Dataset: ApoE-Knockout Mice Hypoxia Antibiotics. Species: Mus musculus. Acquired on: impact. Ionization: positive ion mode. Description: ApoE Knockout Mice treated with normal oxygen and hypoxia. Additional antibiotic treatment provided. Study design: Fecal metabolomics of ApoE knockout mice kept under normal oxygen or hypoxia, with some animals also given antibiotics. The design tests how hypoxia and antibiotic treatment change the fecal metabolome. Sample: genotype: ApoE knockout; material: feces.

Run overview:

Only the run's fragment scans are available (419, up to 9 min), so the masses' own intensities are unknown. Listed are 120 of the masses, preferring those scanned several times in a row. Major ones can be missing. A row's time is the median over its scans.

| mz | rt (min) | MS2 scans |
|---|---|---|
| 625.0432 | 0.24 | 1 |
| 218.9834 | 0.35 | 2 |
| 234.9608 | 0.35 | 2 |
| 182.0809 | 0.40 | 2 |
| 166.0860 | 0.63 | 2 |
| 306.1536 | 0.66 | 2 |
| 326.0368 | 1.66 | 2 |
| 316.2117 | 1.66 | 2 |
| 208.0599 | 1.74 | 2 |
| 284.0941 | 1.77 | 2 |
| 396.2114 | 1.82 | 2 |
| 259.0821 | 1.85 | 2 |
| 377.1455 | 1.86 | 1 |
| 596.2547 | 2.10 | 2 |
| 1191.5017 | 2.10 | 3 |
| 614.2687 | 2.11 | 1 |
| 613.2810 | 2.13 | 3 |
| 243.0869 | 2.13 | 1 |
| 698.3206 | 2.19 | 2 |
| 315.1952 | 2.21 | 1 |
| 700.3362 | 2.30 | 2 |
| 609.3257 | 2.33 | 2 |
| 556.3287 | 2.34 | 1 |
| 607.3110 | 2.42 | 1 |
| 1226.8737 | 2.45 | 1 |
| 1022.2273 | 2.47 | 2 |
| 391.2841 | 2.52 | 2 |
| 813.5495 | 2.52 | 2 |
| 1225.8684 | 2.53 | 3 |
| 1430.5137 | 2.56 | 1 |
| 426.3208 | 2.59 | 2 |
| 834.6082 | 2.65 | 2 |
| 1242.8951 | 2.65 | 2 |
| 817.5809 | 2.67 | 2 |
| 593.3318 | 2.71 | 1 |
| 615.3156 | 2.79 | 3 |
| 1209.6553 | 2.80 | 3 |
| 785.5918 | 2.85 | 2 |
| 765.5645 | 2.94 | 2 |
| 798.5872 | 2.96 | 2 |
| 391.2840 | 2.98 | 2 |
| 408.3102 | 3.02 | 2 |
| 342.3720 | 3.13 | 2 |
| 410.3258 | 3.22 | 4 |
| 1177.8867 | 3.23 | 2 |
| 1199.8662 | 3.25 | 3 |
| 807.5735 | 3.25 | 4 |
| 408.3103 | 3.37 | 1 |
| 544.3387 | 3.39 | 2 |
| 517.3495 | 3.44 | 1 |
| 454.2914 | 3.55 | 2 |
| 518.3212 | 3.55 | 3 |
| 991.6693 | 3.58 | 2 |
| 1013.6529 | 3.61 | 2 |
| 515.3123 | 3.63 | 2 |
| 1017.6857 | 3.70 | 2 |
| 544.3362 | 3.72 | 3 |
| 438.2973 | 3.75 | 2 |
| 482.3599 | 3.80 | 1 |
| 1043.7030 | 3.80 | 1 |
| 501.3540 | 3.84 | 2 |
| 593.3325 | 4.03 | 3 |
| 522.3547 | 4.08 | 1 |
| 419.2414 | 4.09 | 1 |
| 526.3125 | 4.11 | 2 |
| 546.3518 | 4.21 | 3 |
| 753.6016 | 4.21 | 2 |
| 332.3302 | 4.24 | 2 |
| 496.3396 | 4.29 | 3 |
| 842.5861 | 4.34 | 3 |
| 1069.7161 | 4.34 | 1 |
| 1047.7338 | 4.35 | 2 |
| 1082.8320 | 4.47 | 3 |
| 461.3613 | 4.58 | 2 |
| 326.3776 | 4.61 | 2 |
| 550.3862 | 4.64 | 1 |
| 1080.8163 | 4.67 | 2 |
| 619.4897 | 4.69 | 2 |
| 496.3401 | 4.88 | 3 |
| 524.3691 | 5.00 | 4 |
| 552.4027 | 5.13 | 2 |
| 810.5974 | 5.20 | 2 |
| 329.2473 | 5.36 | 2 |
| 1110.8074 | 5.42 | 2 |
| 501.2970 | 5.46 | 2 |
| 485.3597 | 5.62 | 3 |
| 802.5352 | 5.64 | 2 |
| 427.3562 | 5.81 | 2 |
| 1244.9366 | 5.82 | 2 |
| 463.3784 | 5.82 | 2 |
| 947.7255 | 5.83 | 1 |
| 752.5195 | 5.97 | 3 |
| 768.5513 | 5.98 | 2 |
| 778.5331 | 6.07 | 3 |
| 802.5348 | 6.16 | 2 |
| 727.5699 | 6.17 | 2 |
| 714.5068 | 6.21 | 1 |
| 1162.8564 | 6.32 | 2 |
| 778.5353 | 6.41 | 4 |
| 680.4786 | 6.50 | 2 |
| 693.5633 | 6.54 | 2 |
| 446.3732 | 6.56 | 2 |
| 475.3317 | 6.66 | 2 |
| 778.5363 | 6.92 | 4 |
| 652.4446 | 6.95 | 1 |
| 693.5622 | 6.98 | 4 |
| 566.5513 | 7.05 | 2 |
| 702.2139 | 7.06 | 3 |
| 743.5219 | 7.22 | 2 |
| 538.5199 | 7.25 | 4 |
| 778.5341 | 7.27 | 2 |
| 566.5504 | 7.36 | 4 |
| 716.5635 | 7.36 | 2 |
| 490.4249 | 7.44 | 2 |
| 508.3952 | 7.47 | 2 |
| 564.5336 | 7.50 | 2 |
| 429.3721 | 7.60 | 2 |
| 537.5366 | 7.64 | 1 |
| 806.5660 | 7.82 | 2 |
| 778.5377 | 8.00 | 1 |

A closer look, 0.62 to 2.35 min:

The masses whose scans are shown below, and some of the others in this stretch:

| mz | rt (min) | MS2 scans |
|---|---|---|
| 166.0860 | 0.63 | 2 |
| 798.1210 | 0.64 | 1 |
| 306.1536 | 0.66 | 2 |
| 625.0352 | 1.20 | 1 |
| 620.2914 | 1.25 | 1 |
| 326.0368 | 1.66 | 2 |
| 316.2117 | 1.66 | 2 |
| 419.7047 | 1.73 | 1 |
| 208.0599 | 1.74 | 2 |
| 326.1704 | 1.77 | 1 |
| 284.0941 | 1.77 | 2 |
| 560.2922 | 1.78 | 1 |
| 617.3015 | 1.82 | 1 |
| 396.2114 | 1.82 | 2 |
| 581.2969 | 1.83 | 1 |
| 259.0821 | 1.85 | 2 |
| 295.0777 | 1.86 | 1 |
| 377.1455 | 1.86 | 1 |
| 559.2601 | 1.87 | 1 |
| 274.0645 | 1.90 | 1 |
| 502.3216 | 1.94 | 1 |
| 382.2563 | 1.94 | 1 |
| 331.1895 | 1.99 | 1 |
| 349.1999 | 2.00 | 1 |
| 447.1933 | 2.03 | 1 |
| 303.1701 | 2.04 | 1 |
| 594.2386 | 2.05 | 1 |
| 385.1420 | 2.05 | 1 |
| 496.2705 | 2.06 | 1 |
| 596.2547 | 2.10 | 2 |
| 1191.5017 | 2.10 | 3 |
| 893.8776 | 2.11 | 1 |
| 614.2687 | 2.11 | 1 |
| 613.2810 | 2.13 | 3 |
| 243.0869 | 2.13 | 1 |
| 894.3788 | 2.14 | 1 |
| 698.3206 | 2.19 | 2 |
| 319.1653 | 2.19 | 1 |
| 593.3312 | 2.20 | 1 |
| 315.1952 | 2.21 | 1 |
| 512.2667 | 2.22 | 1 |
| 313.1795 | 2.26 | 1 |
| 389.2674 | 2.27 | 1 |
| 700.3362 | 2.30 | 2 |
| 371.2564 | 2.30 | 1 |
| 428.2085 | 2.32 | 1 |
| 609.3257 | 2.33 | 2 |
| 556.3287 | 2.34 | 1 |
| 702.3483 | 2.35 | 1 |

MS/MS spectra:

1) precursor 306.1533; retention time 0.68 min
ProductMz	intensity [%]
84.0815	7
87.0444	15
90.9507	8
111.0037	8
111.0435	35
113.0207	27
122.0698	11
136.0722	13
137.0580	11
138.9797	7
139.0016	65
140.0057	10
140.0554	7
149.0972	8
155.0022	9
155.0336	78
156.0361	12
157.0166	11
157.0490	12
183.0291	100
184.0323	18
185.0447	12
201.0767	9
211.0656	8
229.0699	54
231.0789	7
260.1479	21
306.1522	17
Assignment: Tentative composition C13H24NO7+.
Peaks: 87.0444 C4H7O2+ | 111.0435 C6H7O2+ | 140.0554 C3H10NO5+ | 155.0336 C7H7O4+ | 157.0490 C7H9O4+ | 229.0699 C10H13O6+ | 260.1479 C12H22NO5+ (CH2O2 lost) | 306.1522 C13H24NO7+ (precursor)

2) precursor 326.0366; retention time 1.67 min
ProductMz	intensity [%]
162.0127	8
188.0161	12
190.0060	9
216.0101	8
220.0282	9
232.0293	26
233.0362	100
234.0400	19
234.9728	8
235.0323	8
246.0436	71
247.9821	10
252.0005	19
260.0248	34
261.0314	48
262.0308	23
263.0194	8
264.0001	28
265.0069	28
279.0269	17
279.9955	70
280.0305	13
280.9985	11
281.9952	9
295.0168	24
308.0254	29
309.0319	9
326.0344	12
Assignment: Likely Urothion, CSc1c(C(O)CO)sc2nc3nc(N)[nH]c(=O)c3nc12 (C11H11N5O3S2, [M+H]+).
Candidates for C11H11N5O3S2 [M+H]+, with the chance of each: Urothion, CSc1c(C(O)CO)sc2nc3nc(N)[nH]c(=O)c3nc12 77% | something else 23%
Peaks: 220.0282 C8H6N5OS+ | 246.0436 C10H8N5OS+ (CH4O2S lost) | 252.0005 C8H6N5OS2+ (C3H6O2 lost) | 260.0248 C7H10N5O2S2+ (C4H2O lost) | 261.0314 C10H7N5O2S+• | 264.0001 C9H6N5OS2+ (C2H6O2 lost) | 265.0069 C9H7N5OS2+• | 279.9955 C9H6N5O2S2+ (C2H6O lost) | 280.0305 C10H10N5OS2+ (CH2O2 lost) | 295.0168 C10H9N5O2S2+• | 308.0254 C11H10N5O2S2+ (H2O lost) | 326.0344 C11H12N5O3S2+ (precursor)

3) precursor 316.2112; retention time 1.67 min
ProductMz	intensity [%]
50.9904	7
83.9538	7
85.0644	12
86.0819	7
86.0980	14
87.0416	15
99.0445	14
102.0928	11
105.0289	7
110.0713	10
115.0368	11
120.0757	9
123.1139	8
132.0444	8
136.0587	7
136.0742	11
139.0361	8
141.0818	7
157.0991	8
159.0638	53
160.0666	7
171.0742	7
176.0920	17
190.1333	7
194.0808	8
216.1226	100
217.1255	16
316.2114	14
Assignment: C16H30NO5+; most likely C16H29NO5 as [M+H]+. No structure assigned.
Candidates for C16H29NO5 [M+H]+, with the chance of each: COC(=O)CCC(=O)OCCN1C(C)(C)CC(O)CC1(C)C 20% | C=C(CC(=O)OC)OOCCN1C(C)(C)CC(O)CC1(C)C 8% | COC(=O)CCC(=O)OCCN1C(C)(C)CCC(O)C1(C)C 3% | something else 69%
Peaks: 85.0644 C5H9O+ | 99.0445 C5H7O2+ | 132.0444 C8H6NO+ | 136.0742 C8H10NO+ | 159.0638 C7H11O4+ | 176.0920 C7H14NO4+ | 216.1226 C10H18NO4+ | 316.2114 C16H30NO5+ (precursor)

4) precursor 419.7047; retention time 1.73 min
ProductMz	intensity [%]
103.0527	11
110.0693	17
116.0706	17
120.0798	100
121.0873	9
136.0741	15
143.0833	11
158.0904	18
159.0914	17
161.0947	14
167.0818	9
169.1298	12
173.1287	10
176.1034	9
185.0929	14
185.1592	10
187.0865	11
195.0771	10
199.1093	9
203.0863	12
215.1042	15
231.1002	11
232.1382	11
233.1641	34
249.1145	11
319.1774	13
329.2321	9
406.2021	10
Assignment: Low-mass fragments fit 159.0914 C10H11N2+, 120.0798 C8H10N+, 116.0706 C5H10NO2+.

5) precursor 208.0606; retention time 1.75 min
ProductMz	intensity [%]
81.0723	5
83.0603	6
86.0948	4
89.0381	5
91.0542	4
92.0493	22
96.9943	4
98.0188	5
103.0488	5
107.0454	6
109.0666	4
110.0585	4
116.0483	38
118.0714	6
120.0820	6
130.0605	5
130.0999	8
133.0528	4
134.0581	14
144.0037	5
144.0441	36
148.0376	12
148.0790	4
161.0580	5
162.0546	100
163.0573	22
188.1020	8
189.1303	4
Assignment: The ion is C10H10NO4+. A better scan would help confirm this.
Candidates for C10H9NO4 [M+H]+, with the chance of each: JS-1, O=C(O)C1Cc2cc(O)c(O)cc2C=N1 7% | 2-methyl-5,6-dioxo-1,3-dihydroindole-2-carboxylic acid, CC1(C(=O)O)CC2=CC(=O)C(=O)C=C2N1 3% | something else 90%
Peaks: 89.0381 C7H5+ | 92.0493 C6H6N+ | 116.0483 C8H6N+ (C2H4O4 lost) | 144.0441 C9H6NO+ (CH2O2 + H2O lost) | 162.0546 C9H8NO2+ (CH2O2 lost)

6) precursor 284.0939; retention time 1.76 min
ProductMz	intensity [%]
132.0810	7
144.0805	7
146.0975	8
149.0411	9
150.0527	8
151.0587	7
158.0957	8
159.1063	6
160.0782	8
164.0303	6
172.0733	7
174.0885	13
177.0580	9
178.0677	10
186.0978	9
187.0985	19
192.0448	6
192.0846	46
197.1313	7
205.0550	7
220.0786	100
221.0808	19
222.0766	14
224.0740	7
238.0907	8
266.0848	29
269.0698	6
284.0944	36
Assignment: C13H18NO4S+; most likely C13H17NO4S as [M+H]+. No structure assigned.
Peaks: 132.0810 C9H10N+ | 144.0805 C10H10N+ | 149.0411 C9H9S+ | 158.0957 C11H12N+ | 160.0782 C7H14NOS+ | 177.0580 C7H13O3S+ | 178.0677 C10H12NS+ | 187.0985 C12H13NO+• | 220.0786 C12H14NOS+ (CH2O2 + H2O lost) | 224.0740 C11H14NO2S+ (C2H4O2 lost) | 284.0944 C13H18NO4S+ (precursor)

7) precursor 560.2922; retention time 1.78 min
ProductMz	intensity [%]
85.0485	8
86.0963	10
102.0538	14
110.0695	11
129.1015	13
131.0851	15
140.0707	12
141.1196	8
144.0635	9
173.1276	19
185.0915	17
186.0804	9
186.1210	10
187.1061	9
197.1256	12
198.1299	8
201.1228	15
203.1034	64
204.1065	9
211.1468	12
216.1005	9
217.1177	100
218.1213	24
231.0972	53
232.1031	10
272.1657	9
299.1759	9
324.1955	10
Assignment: C24H42N5O10+; most likely C24H41N5O10 as [M+H]+. No structure assigned. A better scan would help confirm this.
Candidates for C24H41N5O10 [M+H]+, with the chance of each: CCC(C)C(NC(=O)C(CCC(=O)O)NC(=O)C(N)C(C)O)C(=O)N1CCCC1C(=O)NC(C(=O)O)C(C)O (in silico) 11% | CC(C)CC(NC(=O)C(CCC(=O)O)NC(=O)C(N)C(C)O)C(=O)N1CCCC1C(=O)NC(C(=O)O)C(C)O (in silico) 7% | something else 82%
Peaks: 86.0963 C5H12N+ | 102.0538 C4H8NO2+ | 129.1015 C6H13N2O+ | 131.0851 C10H11+ | 140.0707 C7H10NO2+ | 173.1276 C8H17N2O2+ | 185.0915 C8H13N2O3+ | 187.1061 C8H15N2O3+ | 197.1256 C8H15N5O+• | 201.1228 C9H17N2O3+ | 211.1468 C16H19+ | 216.1005 C13H14NO2+ | 217.1177 C9H17N2O4+ | 231.0972 C9H15N2O5+ | 324.1955 C21H26NO2+

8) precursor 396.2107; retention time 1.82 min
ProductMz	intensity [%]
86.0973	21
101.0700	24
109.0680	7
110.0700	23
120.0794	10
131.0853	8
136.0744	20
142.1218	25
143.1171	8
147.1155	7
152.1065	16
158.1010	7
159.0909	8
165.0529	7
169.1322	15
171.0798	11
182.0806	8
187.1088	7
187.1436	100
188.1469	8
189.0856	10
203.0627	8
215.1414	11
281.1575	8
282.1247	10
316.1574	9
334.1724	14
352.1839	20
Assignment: Tentative composition C19H30N3O6+. A better scan would help confirm this.
Candidates for C19H29N3O6 [M+H]+, with the chance of each: Thr-Ile-Tyr, CCC(C)C(NC(=O)C(N)C(C)O)C(=O)NC(Cc1ccc(O)cc1)C(=O)O 7% | Thr-Leu-Tyr, CC(C)CC(NC(=O)C(N)C(C)O)C(=O)NC(Cc1ccc(O)cc1)C(=O)O 5% | Leu-Thr-Tyr, CC(C)CC(N)C(=O)NC(C(=O)NC(Cc1ccc(O)cc1)C(=O)O)C(C)O 3% | something else 85%
Peaks: 101.0700 C4H9N2O+ | 110.0700 C5H8N3+ | 120.0794 C8H10N+ | 131.0853 C10H11+ | 136.0744 C8H10NO+ | 142.1218 C8H16NO+ | 143.1171 C7H15N2O+ | 147.1155 C11H15+ | 152.1065 C9H14NO+ | 159.0909 C10H11N2+ | 169.1322 C9H17N2O+ | 171.0798 C12H11O+ | 182.0806 C9H12NO3+ | 187.1436 C9H19N2O2+ | 189.0856 C7H13N2O4+ | 215.1414 C15H19O+ | 352.1839 C17H26N3O5+ (C2H4O lost)

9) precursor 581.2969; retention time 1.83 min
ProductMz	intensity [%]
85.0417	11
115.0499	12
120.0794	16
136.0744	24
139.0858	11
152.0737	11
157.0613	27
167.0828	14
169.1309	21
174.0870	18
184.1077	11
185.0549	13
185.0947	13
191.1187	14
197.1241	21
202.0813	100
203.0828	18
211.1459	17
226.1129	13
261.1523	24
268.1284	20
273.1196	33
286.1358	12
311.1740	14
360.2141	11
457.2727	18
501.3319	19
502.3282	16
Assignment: Low-mass fragments fit 115.0499 C4H7N2O2+.

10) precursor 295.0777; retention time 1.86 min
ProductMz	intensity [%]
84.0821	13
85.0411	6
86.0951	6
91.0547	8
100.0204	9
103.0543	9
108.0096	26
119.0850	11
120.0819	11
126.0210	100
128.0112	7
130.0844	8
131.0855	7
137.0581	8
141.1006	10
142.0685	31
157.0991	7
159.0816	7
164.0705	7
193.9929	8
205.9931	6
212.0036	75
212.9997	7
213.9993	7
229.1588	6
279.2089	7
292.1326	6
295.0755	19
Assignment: C10H19N2O4S2+; most likely C10H18N2O4S2 as [M+H]+. No structure assigned. A better scan would help confirm this.
Candidates for C10H18N2O4S2 [M+H]+, with the chance of each: CCC(C)C1=NC(C(=O)NCCS(=O)(=O)O)CS1 34% | something else 66%
Peaks: 86.0951 C5H12N+ | 91.0547 C7H7+ | 100.0204 C4H6NS+ | 103.0543 C8H7+ | 119.0850 C9H11+ | 126.0210 C2H8NO3S+ | 131.0855 C10H11+ | 142.0685 C7H12NS+ | 164.0705 C9H10NO2+ | 193.9929 C5H8NO3S2+ | 205.9931 C6H8NO3S2+ (C4H11NO lost) | 212.0036 C5H10NO4S2+ (C5H9N lost) | 212.9997 C4H9N2O4S2+ (C6H10 lost) | 295.0755 C10H19N2O4S2+ (precursor)

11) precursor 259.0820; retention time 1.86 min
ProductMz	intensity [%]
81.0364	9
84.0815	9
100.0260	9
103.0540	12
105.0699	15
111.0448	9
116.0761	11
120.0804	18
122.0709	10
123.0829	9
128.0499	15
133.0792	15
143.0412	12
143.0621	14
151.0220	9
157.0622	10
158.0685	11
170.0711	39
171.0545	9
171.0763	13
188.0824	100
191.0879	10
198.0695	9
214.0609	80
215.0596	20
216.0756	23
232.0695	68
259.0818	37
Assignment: The ion is C12H11N4O3+. A better scan would help confirm this.

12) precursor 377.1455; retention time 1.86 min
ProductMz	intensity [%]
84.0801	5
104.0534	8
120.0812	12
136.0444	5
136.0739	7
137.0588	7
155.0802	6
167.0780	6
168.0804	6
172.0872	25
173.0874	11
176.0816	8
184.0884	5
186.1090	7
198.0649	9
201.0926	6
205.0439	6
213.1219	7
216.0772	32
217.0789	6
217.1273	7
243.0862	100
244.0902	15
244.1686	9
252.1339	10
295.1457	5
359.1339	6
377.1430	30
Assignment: [M+H]+ of C17H20N4O6; best candidate, uncertain: Riboflavin, Cc1cc2nc3c(=O)[nH]c(=O)nc-3n(CC(O)C(O)C(O)CO)c2cc1C. Class: Pteridines and derivatives.
Candidates for C17H20N4O6 [M+H]+, with the chance of each: Riboflavin, Cc1cc2nc3c(=O)[nH]c(=O)nc-3n(CC(O)C(O)C(O)CO)c2cc1C 58% | Cc1ccc2c(nc3c(=O)[nH]c(=O)nc-3n2CC(O)C(O)C(O)CO)c1C 8% | something else 34%
Peaks: 84.0801 C5H10N+ | 120.0812 C8H10N+ | 137.0588 C8H9O2+ | 155.0802 C7H11N2O2+ | 168.0804 C12H10N+ | 176.0816 C9H10N3O+ | 198.0649 C11H8N3O+ | 205.0439 C6H9N2O6+ | 213.1219 C10H17N2O3+ | 216.0772 C13H12O3+• | 252.1339 C12H18N3O3+ | 359.1339 C17H19N4O5+ (H2O lost) | 377.1430 C17H21N4O6+ (precursor)

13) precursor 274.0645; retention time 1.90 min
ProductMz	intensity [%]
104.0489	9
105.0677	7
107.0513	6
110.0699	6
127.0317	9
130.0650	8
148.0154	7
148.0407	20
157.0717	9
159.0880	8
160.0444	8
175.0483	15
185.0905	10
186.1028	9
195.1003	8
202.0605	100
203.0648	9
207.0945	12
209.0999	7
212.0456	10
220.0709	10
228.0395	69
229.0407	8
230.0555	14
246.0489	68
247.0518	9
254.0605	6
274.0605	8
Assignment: Tentative composition C12H9N4O4+. The selected precursor is its M+1 isotope peak.

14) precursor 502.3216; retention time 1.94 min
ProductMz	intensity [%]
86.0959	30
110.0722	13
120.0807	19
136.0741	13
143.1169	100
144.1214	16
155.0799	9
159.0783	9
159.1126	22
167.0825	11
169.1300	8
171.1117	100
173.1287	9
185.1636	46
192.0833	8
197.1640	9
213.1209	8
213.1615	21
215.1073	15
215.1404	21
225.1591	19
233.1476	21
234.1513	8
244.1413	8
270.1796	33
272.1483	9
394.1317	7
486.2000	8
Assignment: C23H44N5O7+; most likely C23H43N5O7 as [M+H]+. No structure assigned.
Peaks: 86.0959 C5H12N+ | 120.0807 C8H10N+ | 136.0741 C6H8N4+• | 143.1169 C7H15N2O+ | 159.1126 C7H15N2O2+ | 171.1117 C8H15N2O2+ | 173.1287 C8H17N2O2+ | 185.1636 C10H21N2O+ | 197.1640 C11H21N2O+ | 215.1404 C13H17N3+• | 225.1591 C12H21N2O2+ | 270.1796 C13H24N3O3+

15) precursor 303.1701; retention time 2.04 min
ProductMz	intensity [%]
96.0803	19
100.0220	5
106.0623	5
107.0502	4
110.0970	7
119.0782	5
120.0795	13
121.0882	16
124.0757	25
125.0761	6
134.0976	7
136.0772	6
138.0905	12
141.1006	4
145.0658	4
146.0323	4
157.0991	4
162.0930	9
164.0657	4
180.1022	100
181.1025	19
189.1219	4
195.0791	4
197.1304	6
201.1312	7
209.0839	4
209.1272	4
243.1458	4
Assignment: Tentative composition C17H23N2O3+.

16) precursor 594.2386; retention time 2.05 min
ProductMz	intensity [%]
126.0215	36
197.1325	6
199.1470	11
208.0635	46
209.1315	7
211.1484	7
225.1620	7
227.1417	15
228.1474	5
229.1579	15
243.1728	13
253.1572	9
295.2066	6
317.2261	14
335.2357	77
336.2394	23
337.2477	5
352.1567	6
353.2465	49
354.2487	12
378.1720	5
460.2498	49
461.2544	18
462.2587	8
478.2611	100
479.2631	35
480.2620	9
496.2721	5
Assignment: C26H44NO10S2+; most likely C26H43NO10S2 as [M+H]+. No structure assigned. Class: Steroids and steroid derivatives.
Candidates for C26H43NO10S2 [M+H]+, with the chance of each: CC(CCC(=O)NCCS(=O)(=O)O)C1CCC2C3C(=O)CC4CC(OS(=O)(=O)O)CCC4(C)C3CC(O)C12C (in silico) 4% | CC(CCC(=O)NCCS(=O)(=O)O)C1CCC2C3C(OS(=O)(=O)O)CC4CC(=O)CCC4(C)C3CC(O)C12C (in silico) 3% | CC(CCC(=O)NCCS(=O)(=O)O)C1CCC2C3C(O)CC4CC(=O)CCC4(C)C3CC(OS(=O)(=O)O)C12C (in silico) 3% | something else 90%
Peaks: 126.0215 C2H8NO3S+ | 197.1325 C15H17+ | 199.1470 C15H19+ | 208.0635 C7H14NO4S+ | 209.1315 C16H17+ | 225.1620 C17H21+ | 227.1417 C16H19O+ | 229.1579 C16H21O+ | 243.1728 C17H23O+ | 253.1572 C18H21O+ | 295.2066 C18H31OS+ | 317.2261 C24H29+ | 335.2357 C24H31O+ | 352.1567 C18H26NO4S+ | 353.2465 C24H33O2+ | 378.1720 C20H28NO4S+ | 478.2611 C22H40NO10+ | 480.2620 C22H42NO8S+ | 496.2721 C26H42NO6S+ (H2O4S lost)

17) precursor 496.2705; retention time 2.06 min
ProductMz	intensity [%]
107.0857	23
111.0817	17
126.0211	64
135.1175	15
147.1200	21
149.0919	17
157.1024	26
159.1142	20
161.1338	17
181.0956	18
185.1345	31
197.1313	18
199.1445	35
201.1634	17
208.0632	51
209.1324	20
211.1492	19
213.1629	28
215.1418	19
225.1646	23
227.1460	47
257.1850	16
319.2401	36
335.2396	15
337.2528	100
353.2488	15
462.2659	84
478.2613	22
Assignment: C26H42NO6S+; most likely C26H43NO7S as [M+H-H2O]+. No structure assigned. Class: Steroids and steroid derivatives.
Candidates, with the chance of each: CC(CCC(=O)NCCS(=O)(=O)O)C1CCC2C3=CCC4CC(O)CCC4(C)C3=CC(O)C21C as [M+H]+ (in silico) 10% | CC(CCC(=O)NCCS(=O)(=O)O)C1CCC2C3C(O)CC4CC(=O)CCC4(C)C3CC(O)C12C as [M+H-H2O]+ 9% | something else 81%
Peaks: 107.0857 C8H11+ | 126.0211 C2H8NO3S+ | 147.1200 C8H19S+ | 185.1345 C11H21S+ | 197.1313 C15H17+ | 201.1634 C15H21+ | 208.0632 C7H14NO4S+ | 209.1324 C16H17+ | 213.1629 C16H21+ | 215.1418 C15H19O+ | 227.1460 C13H23OS+ | 319.2401 C24H31+ | 335.2396 C21H35OS+ | 337.2528 C24H33O+ | 353.2488 C21H37O2S+ | 478.2613 C26H40NO5S+ (H2O lost)

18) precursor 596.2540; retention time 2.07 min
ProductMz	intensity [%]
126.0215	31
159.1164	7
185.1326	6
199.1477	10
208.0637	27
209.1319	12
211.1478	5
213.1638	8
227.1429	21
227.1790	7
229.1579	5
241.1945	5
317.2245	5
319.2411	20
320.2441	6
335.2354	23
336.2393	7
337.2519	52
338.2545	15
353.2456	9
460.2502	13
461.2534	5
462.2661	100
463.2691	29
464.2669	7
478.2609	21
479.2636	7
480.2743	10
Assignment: [M+H]+ of C26H45NO10S2; a weak lead is 3-Sulfocholyltaurine, CC(CCC(=O)NCCS(=O)(=O)O)C1CCC2C3C(O)CC4CC(OS(=O)(=O)O)CCC4(C)C3CC(O)C12C or something close to it. Class: Steroids and steroid derivatives.
Candidates for C26H45NO10S2 [M+H]+, with the chance of each: 3-Sulfocholyltaurine, CC(CCC(=O)NCCS(=O)(=O)O)C1CCC2C3C(O)CC4CC(OS(=O)(=O)O)CCC4(C)C3CC(O)C12C 40% | CC(CCC(=O)NCCS(=O)(=O)O)C1CCC2C3C(OS(=O)(=O)O)CC4CC(O)CCC4(C)C3CC(O)C12C 13% | CC(CCC(=O)NCCS(=O)(=O)O)C1CCC2C3C(OS(=O)(=O)O)C(O)C4CC(O)CCC4(C)C3CCC12C 6% | something else 41%
Peaks: 126.0215 C2H8NO3S+ | 159.1164 C12H15+ | 185.1326 C14H17+ | 199.1477 C15H19+ | 208.0637 C7H14NO4S+ | 209.1319 C16H17+ | 211.1478 C16H19+ | 213.1638 C16H21+ | 227.1429 C16H19O+ | 227.1790 C17H23+ | 229.1579 C16H21O+ | 241.1945 C18H25+ | 317.2245 C24H29+ | 319.2411 C24H31+ | 335.2354 C24H31O+ | 337.2519 C24H33O+ | 353.2456 C24H33O2+ | 460.2502 C22H38NO9+ | 462.2661 C22H40NO9+ | 464.2669 C22H42NO7S+ | 478.2609 C22H40NO10+

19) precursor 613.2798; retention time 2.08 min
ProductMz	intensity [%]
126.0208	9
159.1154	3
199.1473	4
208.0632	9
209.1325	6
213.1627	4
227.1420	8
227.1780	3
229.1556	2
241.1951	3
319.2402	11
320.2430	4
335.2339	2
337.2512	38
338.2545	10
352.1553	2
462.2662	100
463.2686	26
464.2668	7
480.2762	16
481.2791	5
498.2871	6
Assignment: Elutes with scan 18, and together they fit one molecule, C26H45NO10S2, as [M+H]+ there and [M+NH4]+ here. [M+NH4]+ of C26H45NO10S2; a weak lead is 3-Sulfocholyltaurine, CC(CCC(=O)NCCS(=O)(=O)O)C1CCC2C3C(O)CC4CC(OS(=O)(=O)O)CCC4(C)C3CC(O)C12C or something close to it. Class: Steroids and steroid derivatives.
Candidates for C26H45NO10S2 [M+NH4]+, with the chance of each: 3-Sulfocholyltaurine, CC(CCC(=O)NCCS(=O)(=O)O)C1CCC2C3C(O)CC4CC(OS(=O)(=O)O)CCC4(C)C3CC(O)C12C 28% | CC(CCC(=O)NCCS(=O)(=O)O)C1CCC2C3C(OS(=O)(=O)O)CC4CC(O)CCC4(C)C3CC(O)C12C 14% | CC(CCC(=O)NCCS(=O)(=O)O)C1CCC2C3C(O)CC4CC(O)CCC4(C)C3CC(OS(=O)(=O)O)C12C (in silico) 3% | something else 55%
Peaks: 208.0632 C7H14NO4S+ | 209.1325 C16H17+ | 213.1627 C16H21+ | 227.1420 C16H19O+ | 462.2662 C22H40NO9+ | 464.2668 C22H42NO7S+ | 480.2762 C22H42NO10+

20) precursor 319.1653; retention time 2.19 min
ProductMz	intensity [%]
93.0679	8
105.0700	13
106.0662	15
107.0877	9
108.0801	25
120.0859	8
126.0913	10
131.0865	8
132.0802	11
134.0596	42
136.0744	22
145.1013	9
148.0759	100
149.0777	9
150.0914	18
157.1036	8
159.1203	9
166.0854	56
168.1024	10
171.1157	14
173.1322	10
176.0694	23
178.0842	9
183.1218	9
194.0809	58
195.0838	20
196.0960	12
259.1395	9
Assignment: Tentative composition C17H23N2O4+.
Peaks: 105.0700 C8H9+ | 108.0801 C7H10N+ | 126.0913 C7H12NO+ | 132.0802 C9H10N+ | 134.0596 C8H8NO+ | 136.0744 C8H10NO+ | 145.1013 C11H13+ | 148.0759 C9H10NO+ | 150.0914 C9H12NO+ | 166.0854 C9H12NO2+ | 171.1157 C13H15+ | 173.1322 C13H17+ | 176.0694 C10H10NO2+ | 194.0809 C10H12NO3+ | 196.0960 C10H14NO3+

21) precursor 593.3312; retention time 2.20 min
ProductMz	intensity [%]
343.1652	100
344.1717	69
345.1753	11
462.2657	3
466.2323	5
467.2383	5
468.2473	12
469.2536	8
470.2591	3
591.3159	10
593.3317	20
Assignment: C33H45N4O6+; most likely C33H44N4O6 as [M+H]+. No structure assigned.
Candidates for C33H44N4O6 [M+H]+, with the chance of each: CCC1=C(C)C(=O)NC1CC1=NC(=Cc2[nH]c(CC3NC(=O)C(CC)C3C)c(C)c2CCC(=O)O)C(CCC(=O)O)=C1C (in silico) 12% | CCC=C(C)C(Cc1[nH]c(C=C2N=C(CC3NC(=O)C(C)=C3CC)C(C)=C2CCC(=O)O)c(CCC(=O)O)c1C)NC=O 4% | something else 84%
Peaks: 343.1652 C19H23N2O4+ | 344.1717 C19H24N2O4+• | 466.2323 C26H32N3O5+ | 468.2473 C26H34N3O5+ | 593.3317 C33H45N4O6+ (precursor)

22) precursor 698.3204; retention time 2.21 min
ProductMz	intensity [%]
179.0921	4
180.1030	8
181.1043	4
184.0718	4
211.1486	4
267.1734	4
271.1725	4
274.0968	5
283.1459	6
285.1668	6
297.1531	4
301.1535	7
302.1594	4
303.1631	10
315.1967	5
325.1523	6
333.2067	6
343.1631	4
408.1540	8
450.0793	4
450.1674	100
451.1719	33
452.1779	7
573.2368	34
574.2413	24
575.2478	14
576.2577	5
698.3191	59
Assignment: C35H48N5O8S+; most likely C35H47N5O8S as [M+H]+. No structure assigned.
Candidates for C35H47N5O8S [M+H]+, with the chance of each: C=CC1=C(C)C(Cc2[nH]c(Cc3[nH]c(CC4NC(=O)C(CC)=C4C)c(C)c3CCC(=O)O)c(CCC(=O)NCCS(=O)(=O)O)c2C)NC1=O (in silico) 15% | something else 85%
Peaks: 181.1043 C11H17S+ | 285.1668 C19H25S+ | 303.1631 C16H23N4S+ | 315.1967 C17H31O3S+ | 450.1674 C21H28N3O6S+ | 574.2413 C33H36NO8+ | 575.2478 C31H35N4O7+ | 698.3191 C35H48N5O8S+ (precursor)

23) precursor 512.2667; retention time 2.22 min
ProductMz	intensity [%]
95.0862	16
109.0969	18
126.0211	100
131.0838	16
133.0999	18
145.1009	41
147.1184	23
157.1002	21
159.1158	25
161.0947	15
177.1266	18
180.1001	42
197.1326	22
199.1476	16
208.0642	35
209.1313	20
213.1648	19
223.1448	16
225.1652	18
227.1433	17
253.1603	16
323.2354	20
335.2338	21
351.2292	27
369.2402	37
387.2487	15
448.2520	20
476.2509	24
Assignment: C26H42NO7S+; most likely C26H41NO7S as [M+H]+. No structure assigned. Class: Steroids and steroid derivatives.
Peaks: 126.0211 C2H8NO3S+ | 133.0999 C10H13+ | 145.1009 C11H13+ | 157.1002 C12H13+ | 159.1158 C12H15+ | 161.0947 C11H13O+ | 177.1266 C12H17O+ | 197.1326 C15H17+ | 199.1476 C15H19+ | 209.1313 C16H17+ | 225.1652 C14H25S+ | 253.1603 C15H25OS+ | 323.2354 C23H31O+ | 351.2292 C24H31O2+ | 369.2402 C24H33O3+

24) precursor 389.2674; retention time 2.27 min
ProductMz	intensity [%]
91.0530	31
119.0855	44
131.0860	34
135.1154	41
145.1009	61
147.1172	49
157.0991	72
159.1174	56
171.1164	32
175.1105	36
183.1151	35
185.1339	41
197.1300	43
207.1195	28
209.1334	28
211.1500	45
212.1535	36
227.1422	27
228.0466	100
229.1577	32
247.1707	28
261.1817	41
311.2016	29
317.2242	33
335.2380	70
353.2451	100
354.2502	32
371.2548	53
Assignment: The ion is C24H37O4+. A better scan would help confirm this.
Peaks: 91.0530 C7H7+ | 119.0855 C9H11+ | 131.0860 C10H11+ | 135.1154 C10H15+ | 145.1009 C11H13+ | 147.1172 C11H15+ | 171.1164 C13H15+ | 175.1105 C12H15O+ | 183.1151 C14H15+ | 227.1422 C16H19O+ | 229.1577 C16H21O+ | 317.2242 C24H29+ | 353.2451 C24H33O2+ (2 H2O lost) | 371.2548 C24H35O3+ (H2O lost)

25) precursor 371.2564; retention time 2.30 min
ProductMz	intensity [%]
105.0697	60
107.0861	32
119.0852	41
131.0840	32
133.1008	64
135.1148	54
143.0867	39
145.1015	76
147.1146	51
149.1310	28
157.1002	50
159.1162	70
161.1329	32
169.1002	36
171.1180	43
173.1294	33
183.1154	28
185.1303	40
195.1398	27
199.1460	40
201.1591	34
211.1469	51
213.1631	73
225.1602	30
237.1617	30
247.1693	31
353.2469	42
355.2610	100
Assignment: The ion is C24H35O3+. Class: Steroids and steroid derivatives.
Peaks: 105.0697 C8H9+ | 107.0861 C8H11+ | 119.0852 C9H11+ | 131.0840 C10H11+ | 133.1008 C10H13+ | 145.1015 C11H13+ | 149.1310 C11H17+ | 157.1002 C12H13+ | 159.1162 C12H15+ | 169.1002 C13H13+ | 183.1154 C14H15+ | 211.1469 C16H19+ | 213.1631 C16H21+ | 237.1617 C18H21+ | 247.1693 C16H23O2+ | 353.2469 C24H33O2+ (H2O lost)

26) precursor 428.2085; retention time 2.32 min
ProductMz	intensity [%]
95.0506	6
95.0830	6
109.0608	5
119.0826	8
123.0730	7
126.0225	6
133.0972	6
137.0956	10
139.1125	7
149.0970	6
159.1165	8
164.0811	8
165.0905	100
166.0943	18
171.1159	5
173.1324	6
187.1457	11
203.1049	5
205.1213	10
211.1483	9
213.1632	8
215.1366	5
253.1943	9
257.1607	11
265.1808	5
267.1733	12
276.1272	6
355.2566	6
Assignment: C21H34NO6S+; most likely C21H33NO6S as [M+H]+. No structure assigned. A better scan would help confirm this.
Peaks: 137.0956 C9H13O+ | 159.1165 C12H15+ | 165.0905 C10H13O2+ | 171.1159 C13H15+ | 173.1324 C13H17+ | 203.1049 C13H15O2+ | 205.1213 C13H17O2+ | 213.1632 C16H21+ | 253.1943 C19H25+ | 267.1733 C19H23O+

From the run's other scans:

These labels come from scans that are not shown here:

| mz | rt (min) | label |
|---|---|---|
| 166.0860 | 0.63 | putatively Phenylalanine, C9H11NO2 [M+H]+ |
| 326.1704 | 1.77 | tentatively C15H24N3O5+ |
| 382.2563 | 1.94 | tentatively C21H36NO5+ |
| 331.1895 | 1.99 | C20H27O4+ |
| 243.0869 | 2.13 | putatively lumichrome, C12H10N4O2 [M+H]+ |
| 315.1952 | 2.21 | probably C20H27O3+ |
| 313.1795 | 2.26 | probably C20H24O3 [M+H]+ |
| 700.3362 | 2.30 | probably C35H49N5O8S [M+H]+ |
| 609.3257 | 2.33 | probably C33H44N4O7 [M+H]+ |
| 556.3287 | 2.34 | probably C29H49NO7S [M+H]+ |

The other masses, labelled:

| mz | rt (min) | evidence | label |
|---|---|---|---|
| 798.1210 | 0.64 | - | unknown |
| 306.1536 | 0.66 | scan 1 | tentatively C13H24NO7+ |
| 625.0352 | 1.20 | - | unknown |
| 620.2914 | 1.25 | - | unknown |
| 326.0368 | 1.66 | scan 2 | likely Urothion, C11H11N5O3S2 [M+H]+ |
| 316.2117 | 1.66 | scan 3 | probably C16H29NO5 [M+H]+ |
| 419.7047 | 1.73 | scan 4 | unknown |
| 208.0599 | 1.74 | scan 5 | probably C10H10NO4+ |
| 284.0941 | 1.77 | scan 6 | probably C13H17NO4S [M+H]+ |
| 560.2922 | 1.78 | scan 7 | probably C24H41N5O10 [M+H]+ |
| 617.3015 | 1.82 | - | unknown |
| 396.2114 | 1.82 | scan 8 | tentatively C19H30N3O6+ |
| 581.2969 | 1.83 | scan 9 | unknown |
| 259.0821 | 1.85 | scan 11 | probably C12H11N4O3+ |
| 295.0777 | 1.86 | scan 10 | probably C10H18N2O4S2 [M+H]+ |
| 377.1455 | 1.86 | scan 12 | tentatively Riboflavin, C17H20N4O6 [M+H]+ |
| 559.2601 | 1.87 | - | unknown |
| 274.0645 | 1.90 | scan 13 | perhaps an isotope peak of C12H9N4O4+ |
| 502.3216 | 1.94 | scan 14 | probably C23H43N5O7 [M+H]+ |
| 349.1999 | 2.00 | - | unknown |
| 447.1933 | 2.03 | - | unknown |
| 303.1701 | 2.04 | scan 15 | tentatively C17H23N2O3+ |
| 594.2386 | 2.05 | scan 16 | probably C26H43NO10S2 [M+H]+ |
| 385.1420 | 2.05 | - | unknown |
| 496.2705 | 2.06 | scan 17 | probably C26H43NO7S [M+H-H2O]+ |
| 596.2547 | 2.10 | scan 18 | tentatively 3-Sulfocholyltaurine or an isomer, C26H45NO10S2 [M+H]+ |
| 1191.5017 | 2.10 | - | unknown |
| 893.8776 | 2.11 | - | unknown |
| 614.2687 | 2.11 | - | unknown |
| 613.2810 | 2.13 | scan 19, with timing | probably [M+NH4]+ of the molecule that gives 596.2547 (tentatively 3-Sulfocholyltaurine or an isomer) |
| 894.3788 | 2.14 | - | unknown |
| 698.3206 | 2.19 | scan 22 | probably C35H47N5O8S [M+H]+ |
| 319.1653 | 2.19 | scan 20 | tentatively C17H23N2O4+ |
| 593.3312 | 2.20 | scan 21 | probably C33H44N4O6 [M+H]+ |
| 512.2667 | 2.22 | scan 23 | probably C26H41NO7S [M+H]+ |
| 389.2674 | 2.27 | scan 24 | probably C24H37O4+ |
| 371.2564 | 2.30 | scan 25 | C24H35O3+ |
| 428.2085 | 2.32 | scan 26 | probably C21H33NO6S [M+H]+ |
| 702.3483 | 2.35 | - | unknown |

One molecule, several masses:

- At 2.10 min, 2 masses probably come from one molecule, tentatively 3-Sulfocholyltaurine or an isomer (C26H45NO10S2): 596.2547 [M+H]+ and 613.2810 [M+NH4]+.